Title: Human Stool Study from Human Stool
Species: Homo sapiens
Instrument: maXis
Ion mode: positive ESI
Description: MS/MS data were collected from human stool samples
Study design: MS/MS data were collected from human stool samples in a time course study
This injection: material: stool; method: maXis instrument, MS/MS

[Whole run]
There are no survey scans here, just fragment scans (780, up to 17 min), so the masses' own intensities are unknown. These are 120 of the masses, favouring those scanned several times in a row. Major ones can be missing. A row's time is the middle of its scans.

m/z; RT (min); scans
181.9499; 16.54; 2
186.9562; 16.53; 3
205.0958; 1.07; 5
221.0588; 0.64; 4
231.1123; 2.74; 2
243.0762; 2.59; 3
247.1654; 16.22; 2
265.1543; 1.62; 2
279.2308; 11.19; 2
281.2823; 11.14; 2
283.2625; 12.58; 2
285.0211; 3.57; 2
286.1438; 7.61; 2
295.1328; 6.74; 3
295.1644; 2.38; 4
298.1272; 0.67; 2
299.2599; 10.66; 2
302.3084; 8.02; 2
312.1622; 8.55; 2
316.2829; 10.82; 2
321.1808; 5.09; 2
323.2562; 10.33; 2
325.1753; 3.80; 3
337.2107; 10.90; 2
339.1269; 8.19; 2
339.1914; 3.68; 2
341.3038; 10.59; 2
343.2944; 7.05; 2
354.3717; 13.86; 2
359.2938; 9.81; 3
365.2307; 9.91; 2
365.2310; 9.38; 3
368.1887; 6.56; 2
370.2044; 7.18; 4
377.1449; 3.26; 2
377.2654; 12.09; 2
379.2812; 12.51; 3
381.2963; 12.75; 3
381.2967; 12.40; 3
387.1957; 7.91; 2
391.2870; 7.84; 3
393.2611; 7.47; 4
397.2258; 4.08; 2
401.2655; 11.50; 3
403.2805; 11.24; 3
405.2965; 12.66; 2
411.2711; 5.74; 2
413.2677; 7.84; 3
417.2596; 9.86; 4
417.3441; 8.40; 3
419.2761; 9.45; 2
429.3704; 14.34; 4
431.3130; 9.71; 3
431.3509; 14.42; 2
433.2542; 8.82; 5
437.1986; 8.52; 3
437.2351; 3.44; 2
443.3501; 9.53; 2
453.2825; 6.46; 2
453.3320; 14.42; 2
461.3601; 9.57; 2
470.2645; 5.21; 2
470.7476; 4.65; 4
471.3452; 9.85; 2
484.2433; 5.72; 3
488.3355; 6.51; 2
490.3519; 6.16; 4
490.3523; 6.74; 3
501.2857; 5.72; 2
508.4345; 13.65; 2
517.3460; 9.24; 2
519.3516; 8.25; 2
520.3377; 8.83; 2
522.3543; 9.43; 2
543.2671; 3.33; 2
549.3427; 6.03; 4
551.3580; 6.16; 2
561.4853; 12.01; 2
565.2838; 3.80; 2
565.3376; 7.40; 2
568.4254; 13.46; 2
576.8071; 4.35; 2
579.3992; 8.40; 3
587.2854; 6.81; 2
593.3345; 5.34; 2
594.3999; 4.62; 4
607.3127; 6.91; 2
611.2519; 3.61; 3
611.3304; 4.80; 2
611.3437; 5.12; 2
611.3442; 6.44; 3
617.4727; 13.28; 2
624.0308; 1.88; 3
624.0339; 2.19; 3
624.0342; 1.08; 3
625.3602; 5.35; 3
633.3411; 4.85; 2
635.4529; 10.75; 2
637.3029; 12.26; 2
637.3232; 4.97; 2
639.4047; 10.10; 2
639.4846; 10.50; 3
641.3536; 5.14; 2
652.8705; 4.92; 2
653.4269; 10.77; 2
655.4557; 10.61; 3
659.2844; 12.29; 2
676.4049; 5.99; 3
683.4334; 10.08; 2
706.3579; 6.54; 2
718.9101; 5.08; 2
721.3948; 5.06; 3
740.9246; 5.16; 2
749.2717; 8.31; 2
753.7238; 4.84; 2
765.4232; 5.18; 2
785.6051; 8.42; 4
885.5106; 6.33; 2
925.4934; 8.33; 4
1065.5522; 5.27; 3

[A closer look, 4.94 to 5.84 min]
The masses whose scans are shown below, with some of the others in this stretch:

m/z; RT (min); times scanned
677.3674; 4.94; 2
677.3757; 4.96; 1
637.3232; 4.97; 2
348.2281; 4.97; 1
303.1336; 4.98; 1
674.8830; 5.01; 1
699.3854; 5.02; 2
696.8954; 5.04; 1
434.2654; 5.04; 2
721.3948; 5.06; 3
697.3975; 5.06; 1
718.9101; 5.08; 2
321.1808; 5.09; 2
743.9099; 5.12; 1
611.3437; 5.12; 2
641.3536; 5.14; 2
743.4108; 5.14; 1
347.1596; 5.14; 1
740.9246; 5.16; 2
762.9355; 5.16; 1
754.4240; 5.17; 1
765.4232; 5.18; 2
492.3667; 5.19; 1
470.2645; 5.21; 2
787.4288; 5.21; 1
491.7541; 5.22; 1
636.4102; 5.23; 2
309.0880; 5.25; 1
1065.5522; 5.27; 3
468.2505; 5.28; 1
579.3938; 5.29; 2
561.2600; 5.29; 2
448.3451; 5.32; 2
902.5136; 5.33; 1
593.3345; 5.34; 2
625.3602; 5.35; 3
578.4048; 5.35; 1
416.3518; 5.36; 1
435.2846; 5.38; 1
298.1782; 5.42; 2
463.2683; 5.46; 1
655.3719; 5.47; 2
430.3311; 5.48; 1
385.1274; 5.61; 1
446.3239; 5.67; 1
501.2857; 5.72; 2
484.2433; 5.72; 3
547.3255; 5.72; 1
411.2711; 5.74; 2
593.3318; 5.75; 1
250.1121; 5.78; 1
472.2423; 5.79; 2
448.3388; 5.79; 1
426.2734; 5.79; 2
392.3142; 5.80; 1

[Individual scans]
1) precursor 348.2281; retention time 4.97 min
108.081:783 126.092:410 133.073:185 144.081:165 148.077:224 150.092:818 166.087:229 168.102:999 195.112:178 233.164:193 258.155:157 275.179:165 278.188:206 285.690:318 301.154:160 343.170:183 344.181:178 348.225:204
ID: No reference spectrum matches. Formula candidates: C19H30N3O3+ 0.35.

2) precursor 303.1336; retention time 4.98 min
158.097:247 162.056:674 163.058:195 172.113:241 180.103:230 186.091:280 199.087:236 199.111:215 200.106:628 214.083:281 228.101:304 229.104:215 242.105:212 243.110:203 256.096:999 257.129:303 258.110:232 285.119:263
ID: Best ion formula, uncertain: C16H19N2O4+. (p = 0.66).
Fragment ions:
- m/z 258.110 C15H16NO3+ (CH3NO lost)
- m/z 257.129 C15H17N2O2+ (CH2O2 lost)
- m/z 256.096 C15H14NO3+ (CH5NO lost)
- m/z 228.101 C14H14NO2+ (C2H5NO2 lost)
- m/z 200.106 C13H14NO+ (C3H5NO3 lost)
- m/z 199.111 C14H15O+ (C2H4N2O3 lost)
- m/z 199.087 C12H11N2O+ (C4H8O3 lost)
- m/z 186.091 C12H12NO+ (C4H7NO3 lost)
- m/z 180.103 C10H14NO2+ (C6H5NO2 lost)
- m/z 172.113 C12H14N+ (C4H5NO4 lost)
- m/z 162.056 C9H8NO2+ (C7H11NO2 lost)
- m/z 158.097 C11H12N+ (C5H7NO4 lost)

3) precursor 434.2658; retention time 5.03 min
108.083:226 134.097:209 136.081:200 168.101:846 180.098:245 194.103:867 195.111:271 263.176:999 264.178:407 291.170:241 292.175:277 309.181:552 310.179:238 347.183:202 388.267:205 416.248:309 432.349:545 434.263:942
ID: Composition C23H36N3O5+; not identified further. This scan alone may not settle the call. (p = 0.92).
Fragment ions:
- m/z 434.263 C23H36N3O5+ (precursor)
- m/z 347.183 C20H27O5+ (C3H9N3 lost)
- m/z 309.181 C16H25N2O4+ (C7H11NO lost)
- m/z 291.170 C16H23N2O3+ (C7H13NO2 lost)
- m/z 263.176 C15H23N2O2+ (C8H13NO3 lost)
- m/z 195.111 C10H15N2O2+
- m/z 194.103 C7H16NO5+
- m/z 180.098 C5H14N3O4+
- m/z 168.101 C9H14NO2+
- m/z 134.097 C9H12N+

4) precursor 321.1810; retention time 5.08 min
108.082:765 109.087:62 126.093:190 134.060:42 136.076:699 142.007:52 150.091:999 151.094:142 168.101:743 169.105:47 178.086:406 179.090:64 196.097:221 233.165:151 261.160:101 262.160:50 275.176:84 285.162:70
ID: Likely formula C17H24N2O4 ([M+H]+, ion C17H25N2O4+). (p = 0.89).
Fragment ions:
- m/z 285.162 C17H21N2O2+ (2 H2O lost)
- m/z 275.176 C16H23N2O2+ (CH2O2 lost)
- m/z 261.160 C15H21N2O2+ (C2H4O2 lost)
- m/z 233.165 C14H21N2O+ (C3H4O3 lost)
- m/z 196.097 C10H14NO3+ (C7H11NO lost)
- m/z 178.086 C10H12NO2+ (C7H13NO2 lost)
- m/z 168.101 C9H14NO2+ (C8H11NO2 lost)
- m/z 150.091 C9H12NO+ (C8H13NO3 lost)
- m/z 136.076 C8H10NO+ (C9H15NO3 lost)
- m/z 134.060 C8H8NO+ (C9H17NO3 lost)
- m/z 126.093 C7H12NO+ (C10H13NO3 lost)
- m/z 108.082 C7H10N+

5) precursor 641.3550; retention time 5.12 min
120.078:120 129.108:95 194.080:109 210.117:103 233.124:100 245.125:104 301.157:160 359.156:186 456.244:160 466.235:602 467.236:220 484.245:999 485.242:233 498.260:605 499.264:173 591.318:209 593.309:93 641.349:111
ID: Best ion formula, uncertain: C34H49N4O8+. This ion alone may not settle the call. (p = 0.76).
Fragment ions:
- m/z 641.349 C34H49N4O8+ (precursor)
- m/z 591.318 C33H43N4O6+
- m/z 485.242 C25H33N4O6+ (C9H16O2 lost)
- m/z 245.125 C9H17N4O4+
- m/z 233.124 C8H17N4O4+
- m/z 194.080 C10H12NO3+

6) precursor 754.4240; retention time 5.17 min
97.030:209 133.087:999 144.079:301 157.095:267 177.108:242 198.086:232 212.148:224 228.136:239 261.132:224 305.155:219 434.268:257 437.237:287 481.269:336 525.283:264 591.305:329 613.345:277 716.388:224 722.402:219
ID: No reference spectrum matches. No confident formula. Neutral losses: CH4O to 722.402. Low-mass fragments fit 97.030 C5H5O2+.

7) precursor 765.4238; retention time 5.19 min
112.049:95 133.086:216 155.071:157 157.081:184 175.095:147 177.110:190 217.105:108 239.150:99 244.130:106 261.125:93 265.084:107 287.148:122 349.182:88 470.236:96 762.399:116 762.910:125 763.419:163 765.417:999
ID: Best ion formula, uncertain: C37H65O16+. This scan alone may not settle the call. (p = 0.75).
Fragment ions:
- m/z 287.148 C14H23O6+
- m/z 265.084 C17H13O3+
- m/z 261.125 C19H17O+
- m/z 239.150 C10H23O6+
- m/z 217.105 C10H17O5+
- m/z 175.095 C8H15O4+
- m/z 155.071 C8H11O3+
- m/z 133.086 C6H13O3+
Candidates for C37H64O16 [M+H]+, with the chance of each:
- O=C(O)CCCCC(=O)OCCOCCOCCOCCOCCOCCOCCOCCOCCOCCOCCOCCOCc1ccccc1: 0.10
- something else: 0.90

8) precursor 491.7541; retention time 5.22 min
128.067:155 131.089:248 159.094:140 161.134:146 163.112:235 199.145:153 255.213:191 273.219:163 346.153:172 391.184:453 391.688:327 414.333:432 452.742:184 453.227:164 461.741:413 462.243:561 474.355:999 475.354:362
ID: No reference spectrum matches. No confident formula. Neutral losses: CH2O to 461.741.

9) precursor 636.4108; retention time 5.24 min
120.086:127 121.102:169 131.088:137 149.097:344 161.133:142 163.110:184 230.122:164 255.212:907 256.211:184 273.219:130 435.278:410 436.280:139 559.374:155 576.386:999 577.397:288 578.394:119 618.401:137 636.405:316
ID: Likely formula C35H57NO9 ([M+H]+, ion C35H58NO9+). (p = 0.90).
Fragment ions:
- m/z 636.405 C35H58NO9+ (precursor)
- m/z 618.401 C35H56NO8+ (H2O lost)
- m/z 576.386 C33H54NO7+ (C2H4O2 lost)
- m/z 435.278 C25H39O6+
- m/z 273.219 C19H29O+
- m/z 255.212 C19H27+
- m/z 161.133 C12H17+
- m/z 149.097 C10H13O+
- m/z 121.102 C9H13+
Candidates for C35H57NO9 [M+H]+, with the chance of each:
- CC(=O)OC1CC(C)CNC12OC1CC3C4CCC5CC(OC6OC(CO)C(O)C(O)C6O)CCC5(C)C4CCC3(C)C1C2C (in silico): 0.19
- something else: 0.81

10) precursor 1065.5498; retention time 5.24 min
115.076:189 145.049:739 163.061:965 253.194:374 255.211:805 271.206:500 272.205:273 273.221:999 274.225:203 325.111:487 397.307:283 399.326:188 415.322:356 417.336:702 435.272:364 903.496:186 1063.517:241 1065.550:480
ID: Tomatoside A, CC(CCC1(O)OC2CC3C4CCC5CC(OC6OC(CO)C(OC7OC(CO)C(O)C(O)C7OC7OC(CO)C(O)C(O)C7O)C(O)C6O)CCC5(C)C4CCC3(C)C2C1C)COC1OC(CO)C(O)C(O)C1O or a close isomer (C51H86O24, [M+H-H2O]+). (p = 0.93).
Fragment ions:
- m/z 1065.550 C51H85O23+ (precursor)
- m/z 903.496 C45H75O18+ (C6H10O5 lost)
- m/z 417.336 C27H45O3+
- m/z 415.322 C27H43O3+
- m/z 399.326 C27H43O2+
- m/z 397.307 C27H41O2+
- m/z 273.221 C19H29O+
- m/z 271.206 C19H27O+
- m/z 255.211 C19H27+
- m/z 253.194 C19H25+
- m/z 163.061 C6H11O5+
- m/z 145.049 C6H9O4+
- m/z 115.076 C6H11O2+

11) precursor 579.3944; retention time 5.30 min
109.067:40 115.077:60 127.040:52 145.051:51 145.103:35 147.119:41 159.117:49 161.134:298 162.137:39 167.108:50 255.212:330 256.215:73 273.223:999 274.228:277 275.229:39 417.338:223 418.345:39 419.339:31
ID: Tentatively Timosaponin a1, CC1CCC2(OC1)OC1CC3C4CCC5CC(OC6OC(CO)C(O)C(O)C6O)CCC5(C)C4CCC3(C)C1C2C or a related isomer (C33H54O8, [M+H]+). This scan alone may not settle the call. (p = 0.67).
Fragment ions:
- m/z 417.338 C27H45O3+ (C6H10O5 lost)
- m/z 273.223 C19H29O+
- m/z 255.212 C19H27+
- m/z 167.108 C10H15O2+
- m/z 161.134 C12H17+
- m/z 159.117 C12H15+
- m/z 145.051 C6H9O4+
- m/z 127.040 C6H7O3+
- m/z 115.077 C6H11O2+
Candidates, with the chance of each:
- Timosaponin a1, CC1CCC2(OC1)OC1CC3C4CCC5CC(OC6OC(CO)C(O)C(O)C6O)CCC5(C)C4CCC3(C)C1C2C as [M+H]+: 0.18
- Asparagoside B, CC(CCC1(O)OC2CC3C4CCC5CC(O)CCC5(C)C4CCC3(C)C2C1C)COC1OC(CO)C(O)C(O)C1O as [M+H-H2O]+: 0.06
- something else: 0.76

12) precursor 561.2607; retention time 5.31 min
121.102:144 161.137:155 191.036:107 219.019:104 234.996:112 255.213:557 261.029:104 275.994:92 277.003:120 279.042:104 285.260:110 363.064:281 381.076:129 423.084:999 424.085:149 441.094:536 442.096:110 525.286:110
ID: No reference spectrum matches. No confident formula. Neutral losses: HCl to 525.286. Low-mass fragments fit 121.102 C9H13+.

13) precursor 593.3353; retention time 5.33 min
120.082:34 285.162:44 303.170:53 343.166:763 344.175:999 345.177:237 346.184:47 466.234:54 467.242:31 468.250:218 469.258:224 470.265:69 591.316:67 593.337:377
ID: Likely formula C33H44N4O6 ([M+H]+, ion C33H45N4O6+). (p = 0.86).
Fragment ions:
- m/z 593.337 C33H45N4O6+ (precursor)
- m/z 469.258 C28H37O6+ (C5H8N4 lost)
- m/z 344.175 C22H22N3O+
Candidates for C33H44N4O6 [M+H]+, with the chance of each:
- CCC1=C(C)C(=O)NC1CC1=NC(=Cc2[nH]c(CC3NC(=O)C(CC)C3C)c(C)c2CCC(=O)O)C(CCC(=O)O)=C1C (in silico): 0.12
- CCC=C(C)C(Cc1[nH]c(C=C2N=C(CC3NC(=O)C(C)=C3CC)C(C)=C2CCC(=O)O)c(CCC(=O)O)c1C)NC=O: 0.04
- something else: 0.84

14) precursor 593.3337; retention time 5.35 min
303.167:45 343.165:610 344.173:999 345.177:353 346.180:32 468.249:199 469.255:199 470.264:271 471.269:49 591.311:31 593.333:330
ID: Likely formula C33H44N4O6 ([M+H]+, ion C33H45N4O6+). (p = 0.87).
Fragment ions:
- m/z 593.333 C33H45N4O6+ (precursor)
- m/z 469.255 C28H37O6+ (C5H8N4 lost)
- m/z 303.167 C12H23N4O5+
Candidates for C33H44N4O6 [M+H]+, with the chance of each:
- CCC1=C(C)C(=O)NC1CC1=NC(=Cc2[nH]c(CC3NC(=O)C(CC)C3C)c(C)c2CCC(=O)O)C(CCC(=O)O)=C1C (in silico): 0.12
- CCC=C(C)C(Cc1[nH]c(C=C2N=C(CC3NC(=O)C(C)=C3CC)C(C)=C2CCC(=O)O)c(CCC(=O)O)c1C)NC=O: 0.04
- something else: 0.84

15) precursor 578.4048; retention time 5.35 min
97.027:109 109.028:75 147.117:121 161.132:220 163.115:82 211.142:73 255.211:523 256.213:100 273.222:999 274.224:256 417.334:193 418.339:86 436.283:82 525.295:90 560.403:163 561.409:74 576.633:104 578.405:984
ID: Best ion formula, uncertain: C33H56NO7+. This scan alone may not settle the call. (p = 0.80).
Fragment ions:
- m/z 578.405 C33H56NO7+ (precursor)
- m/z 417.334 C27H45O3+ (C6H11NO4 lost)
- m/z 273.222 C19H29O+
- m/z 255.211 C19H27+
- m/z 161.132 C12H17+
- m/z 147.117 C11H15+
- m/z 109.028 C6H5O2+
- m/z 97.027 C5H5O2+

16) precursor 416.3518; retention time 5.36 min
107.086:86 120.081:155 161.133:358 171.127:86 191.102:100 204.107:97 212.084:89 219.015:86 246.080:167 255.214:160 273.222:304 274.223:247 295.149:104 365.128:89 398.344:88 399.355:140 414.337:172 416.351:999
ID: [M+H]+ of C27H45NO2; best candidate, uncertain: Tomatidine, CC1CCC2(NC1)OC1CC3C4CCC5CC(O)CCC5(C)C4CCC3(C)C1C2C.

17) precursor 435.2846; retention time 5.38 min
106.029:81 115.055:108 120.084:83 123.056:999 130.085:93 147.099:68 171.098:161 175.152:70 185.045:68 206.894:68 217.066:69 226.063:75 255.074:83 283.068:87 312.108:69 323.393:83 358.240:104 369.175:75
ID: Best ion formula, uncertain: C27H40NaO3+. This ion alone may not settle the call. Some main peaks are unassigned, so the spectrum may be mixed.

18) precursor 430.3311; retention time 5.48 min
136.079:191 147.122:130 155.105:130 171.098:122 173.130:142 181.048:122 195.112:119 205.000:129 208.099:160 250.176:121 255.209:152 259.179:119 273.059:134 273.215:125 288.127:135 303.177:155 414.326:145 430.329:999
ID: Best ion formula, uncertain: C27H44NO3+. This scan alone may not settle the call. Some main peaks are unassigned, so the spectrum may be mixed.

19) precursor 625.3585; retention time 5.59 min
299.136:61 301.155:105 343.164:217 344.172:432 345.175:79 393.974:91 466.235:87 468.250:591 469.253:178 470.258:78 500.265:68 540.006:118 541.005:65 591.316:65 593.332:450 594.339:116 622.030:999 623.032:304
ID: Likely formula C34H48N4O7 ([M+H]+, ion C34H49N4O7+). (p = 0.90).
Fragment ions:
- m/z 593.332 C33H45N4O6+ (CH4O lost)
- m/z 591.316 C33H43N4O6+
- m/z 500.265 C28H38NO7+ (C6H11N3 lost)
- m/z 301.155 C17H21N2O3+

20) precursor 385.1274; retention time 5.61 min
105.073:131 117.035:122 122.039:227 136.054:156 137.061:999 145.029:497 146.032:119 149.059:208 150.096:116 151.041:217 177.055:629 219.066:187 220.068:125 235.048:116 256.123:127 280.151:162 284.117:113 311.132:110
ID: Likely formula C21H20O7 ([M+H]+, ion C21H21O7+). (p = 0.78).
Fragment ions:
- m/z 219.066 C12H11O4+ (C9H10O3 lost)
- m/z 177.055 C10H9O3+
- m/z 151.041 C8H7O3+
- m/z 149.059 C9H9O2+
- m/z 145.029 C9H5O2+
- m/z 137.061 C8H9O2+
- m/z 117.035 C8H5O+
Candidates for C21H20O7 [M+H]+, with the chance of each:
- Calebin A, COc1cc(C=CC(=O)COC(=O)C=Cc2ccc(O)c(OC)c2)ccc1O: 0.19
- COc1cc(C=CC(=O)CC(=O)C=Cc2ccc(O)c(OCO)c2)ccc1O: 0.11
- COc1cc(C=CC(=O)CC(=O)C2OC2c2ccc(O)c(OC)c2)ccc1O: 0.11
- COc1cc(C=CC(=O)CC(=O)C=Cc2cc(O)c(O)c(OC)c2)ccc1O: 0.11
- COc1cc(C=CC(=O)OCC(=O)c2ccc3c(c2)OCCCO3)ccc1O: 0.07
- something else: 0.41

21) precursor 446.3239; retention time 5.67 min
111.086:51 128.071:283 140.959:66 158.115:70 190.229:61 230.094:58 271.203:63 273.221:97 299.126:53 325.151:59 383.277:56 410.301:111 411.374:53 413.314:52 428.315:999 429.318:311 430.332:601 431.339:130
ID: Composition C27H44NO4+; not identified further. (p = 0.98). Class: Steroids and steroid derivatives. This scan alone may not settle the call.
Fragment ions:
- m/z 428.315 C27H42NO3+ (H2O lost)
- m/z 273.221 C19H29O+ (C8H15NO3 lost)
- m/z 271.203 C19H27O+ (C8H17NO3 lost)
- m/z 128.071 C6H10NO2+

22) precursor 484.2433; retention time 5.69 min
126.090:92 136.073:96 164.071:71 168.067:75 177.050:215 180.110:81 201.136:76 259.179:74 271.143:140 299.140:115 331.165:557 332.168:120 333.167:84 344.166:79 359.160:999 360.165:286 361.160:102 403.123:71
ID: Composition C26H34N3O6+; not identified further. This scan alone may not settle the call. (p = 0.93).
Fragment ions:
- m/z 359.160 C19H23N2O5+ (C7H11NO lost)
- m/z 344.166 C23H22NO2+
- m/z 333.167 C19H25O5+ (C7H9N3O lost)
- m/z 331.165 C18H23N2O4+ (C8H11NO2 lost)
- m/z 299.140 C17H19N2O3+ (C9H15NO3 lost)
- m/z 271.143 C16H19N2O2+
- m/z 259.179 C16H23N2O+
- m/z 177.050 C5H9N2O5+
- m/z 168.067 C8H10NO3+
- m/z 164.071 C9H10NO2+
- m/z 126.090 C7H12NO+

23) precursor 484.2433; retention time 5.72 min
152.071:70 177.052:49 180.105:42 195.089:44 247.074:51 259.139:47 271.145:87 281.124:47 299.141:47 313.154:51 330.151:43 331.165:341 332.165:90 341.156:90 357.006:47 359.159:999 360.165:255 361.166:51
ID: Best ion formula, uncertain: C26H34N3O6+. (p = 0.66).
Fragment ions:
- m/z 359.159 C19H23N2O5+ (C7H11NO lost)
- m/z 341.156 C24H21O2+
- m/z 332.165 C22H22NO2+ (C4H12N2O4 lost)
- m/z 331.165 C18H23N2O4+ (C8H11NO2 lost)
- m/z 313.154 C18H21N2O3+ (C8H13NO3 lost)
- m/z 299.141 C17H19N2O3+ (C9H15NO3 lost)
- m/z 271.145 C16H19N2O2+
- m/z 177.052 C5H9N2O5+
- m/z 152.071 C8H10NO2+

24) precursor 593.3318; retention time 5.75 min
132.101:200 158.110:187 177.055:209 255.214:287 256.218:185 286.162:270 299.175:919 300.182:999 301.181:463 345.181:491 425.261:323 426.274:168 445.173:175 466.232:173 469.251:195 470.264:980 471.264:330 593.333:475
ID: Likely formula C33H44N4O6 ([M+H]+, ion C33H45N4O6+). This scan alone may not settle the call. (p = 0.83).
Fragment ions:
- m/z 593.333 C33H45N4O6+ (precursor)
- m/z 469.251 C30H33N2O3+
- m/z 466.232 C26H32N3O5+ (C7H13NO lost)
- m/z 426.274 C25H36N3O3+ (C8H9NO3 lost)
- m/z 301.181 C19H25O3+
- m/z 300.182 C15H26NO5+
- m/z 177.055 C10H9O3+
- m/z 132.101 C6H14NO2+
Candidates for C33H44N4O6 [M+H]+, with the chance of each:
- Urobilinogen, CCC1=C(C)C(Cc2[nH]c(Cc3[nH]c(CC4NC(=O)C(C)=C4CC)c(C)c3CCC(=O)O)c(CCC(=O)O)c2C)NC1=O: 0.38
- something else: 0.62

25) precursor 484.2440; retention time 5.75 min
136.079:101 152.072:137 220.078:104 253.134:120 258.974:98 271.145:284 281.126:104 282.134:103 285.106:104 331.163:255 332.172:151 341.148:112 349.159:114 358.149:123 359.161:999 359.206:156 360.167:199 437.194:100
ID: Best ion formula, uncertain: C26H34N3O6+. This scan alone may not settle the call. (p = 0.89).
Fragment ions:
- m/z 341.148 C19H21N2O4+ (C7H13NO2 lost)
- m/z 331.163 C18H23N2O4+ (C8H11NO2 lost)
- m/z 285.106 C12H17N2O6+ (C14H17N lost)
- m/z 282.134 C14H20NO5+
- m/z 271.145 C16H19N2O2+
- m/z 253.134 C16H17N2O+
- m/z 220.078 C15H10NO+
- m/z 152.072 C8H10NO2+

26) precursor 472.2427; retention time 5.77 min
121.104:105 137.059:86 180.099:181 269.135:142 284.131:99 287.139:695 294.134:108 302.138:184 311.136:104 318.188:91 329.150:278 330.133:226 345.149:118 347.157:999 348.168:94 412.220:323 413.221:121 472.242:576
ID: Likely formula C25H33N3O6 ([M+H]+, ion C25H34N3O6+). This scan alone may not settle the call. (p = 0.84).
Fragment ions:
- m/z 472.242 C25H34N3O6+ (precursor)
- m/z 412.220 C23H30N3O4+ (C2H4O2 lost)
- m/z 347.157 C18H23N2O5+ (C7H11NO lost)
- m/z 345.149 C23H21O3+
- m/z 330.133 C18H20NO5+ (C7H14N2O lost)
- m/z 294.134 C15H20NO5+ (C10H14N2O lost)
- m/z 287.139 C16H19N2O3+ (C9H15NO3 lost)
- m/z 284.131 C17H18NO3+ (C8H16N2O3 lost)
- m/z 269.135 C14H21O5+
- m/z 137.059 C8H9O2+

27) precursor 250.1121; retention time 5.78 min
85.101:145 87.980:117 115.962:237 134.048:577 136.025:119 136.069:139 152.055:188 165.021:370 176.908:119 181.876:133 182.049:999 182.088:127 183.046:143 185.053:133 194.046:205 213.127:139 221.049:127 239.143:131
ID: Best ion formula, uncertain: C11H16N5S+. This scan alone may not settle the call. Some main peaks are unassigned, so the spectrum may be mixed.

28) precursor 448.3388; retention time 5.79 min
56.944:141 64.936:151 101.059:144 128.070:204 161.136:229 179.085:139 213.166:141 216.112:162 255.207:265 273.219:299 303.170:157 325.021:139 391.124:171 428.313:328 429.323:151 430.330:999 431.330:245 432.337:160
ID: Best ion formula, uncertain: C27H46NO4+. Some main peaks are unassigned, so the spectrum may be mixed.

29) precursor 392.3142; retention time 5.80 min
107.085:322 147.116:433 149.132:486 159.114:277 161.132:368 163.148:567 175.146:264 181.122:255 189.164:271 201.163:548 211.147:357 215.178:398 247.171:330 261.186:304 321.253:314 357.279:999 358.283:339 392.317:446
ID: Best ion formula, uncertain: C24H42NO3+. (p = 0.76).
Fragment ions:
- m/z 392.317 C24H42NO3+ (precursor)
- m/z 357.279 C24H37O2+ (H2O + NH3 lost)
- m/z 261.186 C17H25O2+ (C7H17NO lost)
- m/z 247.171 C16H23O2+ (C8H19NO lost)
- m/z 215.178 C16H23+ (C8H19NO3 lost)
- m/z 211.147 C16H19+
- m/z 201.163 C15H21+ (C9H21NO3 lost)
- m/z 189.164 C14H21+
- m/z 181.122 C11H17O2+
- m/z 175.146 C13H19+
- m/z 163.148 C12H19+
- m/z 161.132 C12H17+
- m/z 149.132 C11H17+
- m/z 147.116 C11H15+
- m/z 107.085 C8H11+

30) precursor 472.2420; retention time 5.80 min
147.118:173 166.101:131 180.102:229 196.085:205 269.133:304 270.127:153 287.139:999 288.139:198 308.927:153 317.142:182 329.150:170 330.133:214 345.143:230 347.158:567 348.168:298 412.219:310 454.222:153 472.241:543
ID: Likely formula C25H33N3O6 ([M+H]+, ion C25H34N3O6+). This scan alone may not settle the call. (p = 0.84).
Fragment ions:
- m/z 472.241 C25H34N3O6+ (precursor)
- m/z 412.219 C23H30N3O4+ (C2H4O2 lost)
- m/z 347.158 C18H23N2O5+ (C7H11NO lost)
- m/z 345.143 C18H21N2O5+ (C7H13NO lost)
- m/z 330.133 C18H20NO5+ (C7H14N2O lost)
- m/z 329.150 C18H21N2O4+ (C7H13NO2 lost)
- m/z 317.142 C18H21O5+ (C7H13N3O lost)
- m/z 287.139 C16H19N2O3+ (C9H15NO3 lost)
- m/z 196.085 C12H10N3+
- m/z 180.102 C10H14NO2+
- m/z 147.118 C11H15+

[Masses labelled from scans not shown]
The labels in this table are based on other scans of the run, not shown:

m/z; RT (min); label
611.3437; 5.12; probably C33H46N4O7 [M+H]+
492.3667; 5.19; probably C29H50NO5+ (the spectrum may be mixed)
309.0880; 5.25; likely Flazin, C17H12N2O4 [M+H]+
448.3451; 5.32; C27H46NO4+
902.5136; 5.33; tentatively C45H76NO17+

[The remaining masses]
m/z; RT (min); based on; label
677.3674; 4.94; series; probably a PEG-type polymer or detergent, in a series with steps of C2H4O
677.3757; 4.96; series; probably a PEG-type polymer or detergent, in a series with steps of C2H4O
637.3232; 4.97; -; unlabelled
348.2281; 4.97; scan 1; unlabelled
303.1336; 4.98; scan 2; tentatively C16H19N2O4+
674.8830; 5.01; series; probably a PEG-type polymer or detergent, in a series with steps of C2H4O
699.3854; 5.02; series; probably a PEG-type polymer or detergent, in a series with steps of C2H4O
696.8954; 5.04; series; probably a PEG-type polymer or detergent, in a series with steps of C2H4O
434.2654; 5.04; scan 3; probably C23H36N3O5+
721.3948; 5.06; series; probably a PEG-type polymer or detergent, in a series with steps of C2H4O
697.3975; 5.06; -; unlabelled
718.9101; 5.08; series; probably a PEG-type polymer or detergent, in a series with steps of C2H4O
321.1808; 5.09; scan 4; probably C17H24N2O4 [M+H]+
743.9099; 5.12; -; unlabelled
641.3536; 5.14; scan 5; tentatively C34H49N4O8+
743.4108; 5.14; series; probably a PEG-type polymer or detergent, in a series with steps of C2H4O
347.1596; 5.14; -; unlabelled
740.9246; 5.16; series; probably a PEG-type polymer or detergent, in a series with steps of C2H4O
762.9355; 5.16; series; probably a PEG-type polymer or detergent, in a series with steps of C2H4O
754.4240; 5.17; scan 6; unlabelled
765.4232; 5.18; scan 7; tentatively C37H65O16+, in a PEG-type series, so probably a contaminant
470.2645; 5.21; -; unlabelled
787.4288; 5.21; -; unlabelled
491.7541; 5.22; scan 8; unlabelled
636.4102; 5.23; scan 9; probably C35H57NO9 [M+H]+
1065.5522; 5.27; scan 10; Tomatoside A or an isomer, C51H86O24 [M+H-H2O]+
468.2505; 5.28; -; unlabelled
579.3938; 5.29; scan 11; tentatively Timosaponin a1 or an isomer, C33H54O8 [M+H]+
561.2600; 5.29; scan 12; unlabelled
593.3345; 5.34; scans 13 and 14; probably C33H44N4O6 [M+H]+
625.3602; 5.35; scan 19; probably C34H48N4O7 [M+H]+
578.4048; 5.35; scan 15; tentatively C33H56NO7+
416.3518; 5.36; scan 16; tentatively Tomatidine, C27H45NO2 [M+H]+
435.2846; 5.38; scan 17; tentatively C27H40NaO3+ (the spectrum may be mixed)
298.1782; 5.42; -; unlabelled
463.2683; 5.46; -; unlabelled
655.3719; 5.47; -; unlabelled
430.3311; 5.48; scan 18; tentatively C27H44NO3+ (the spectrum may be mixed)
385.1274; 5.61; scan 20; probably C21H20O7 [M+H]+
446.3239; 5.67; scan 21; probably C27H44NO4+
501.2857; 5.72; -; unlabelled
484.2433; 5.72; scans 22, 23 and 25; probably C26H34N3O6+
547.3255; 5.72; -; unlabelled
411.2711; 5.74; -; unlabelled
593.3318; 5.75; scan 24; probably C33H44N4O6 [M+H]+
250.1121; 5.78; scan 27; tentatively C11H16N5S+ (the spectrum may be mixed)
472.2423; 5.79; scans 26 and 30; probably C25H33N3O6 [M+H]+
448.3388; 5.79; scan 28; tentatively C27H46NO4+ (the spectrum may be mixed)
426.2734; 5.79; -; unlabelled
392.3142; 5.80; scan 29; tentatively C24H42NO3+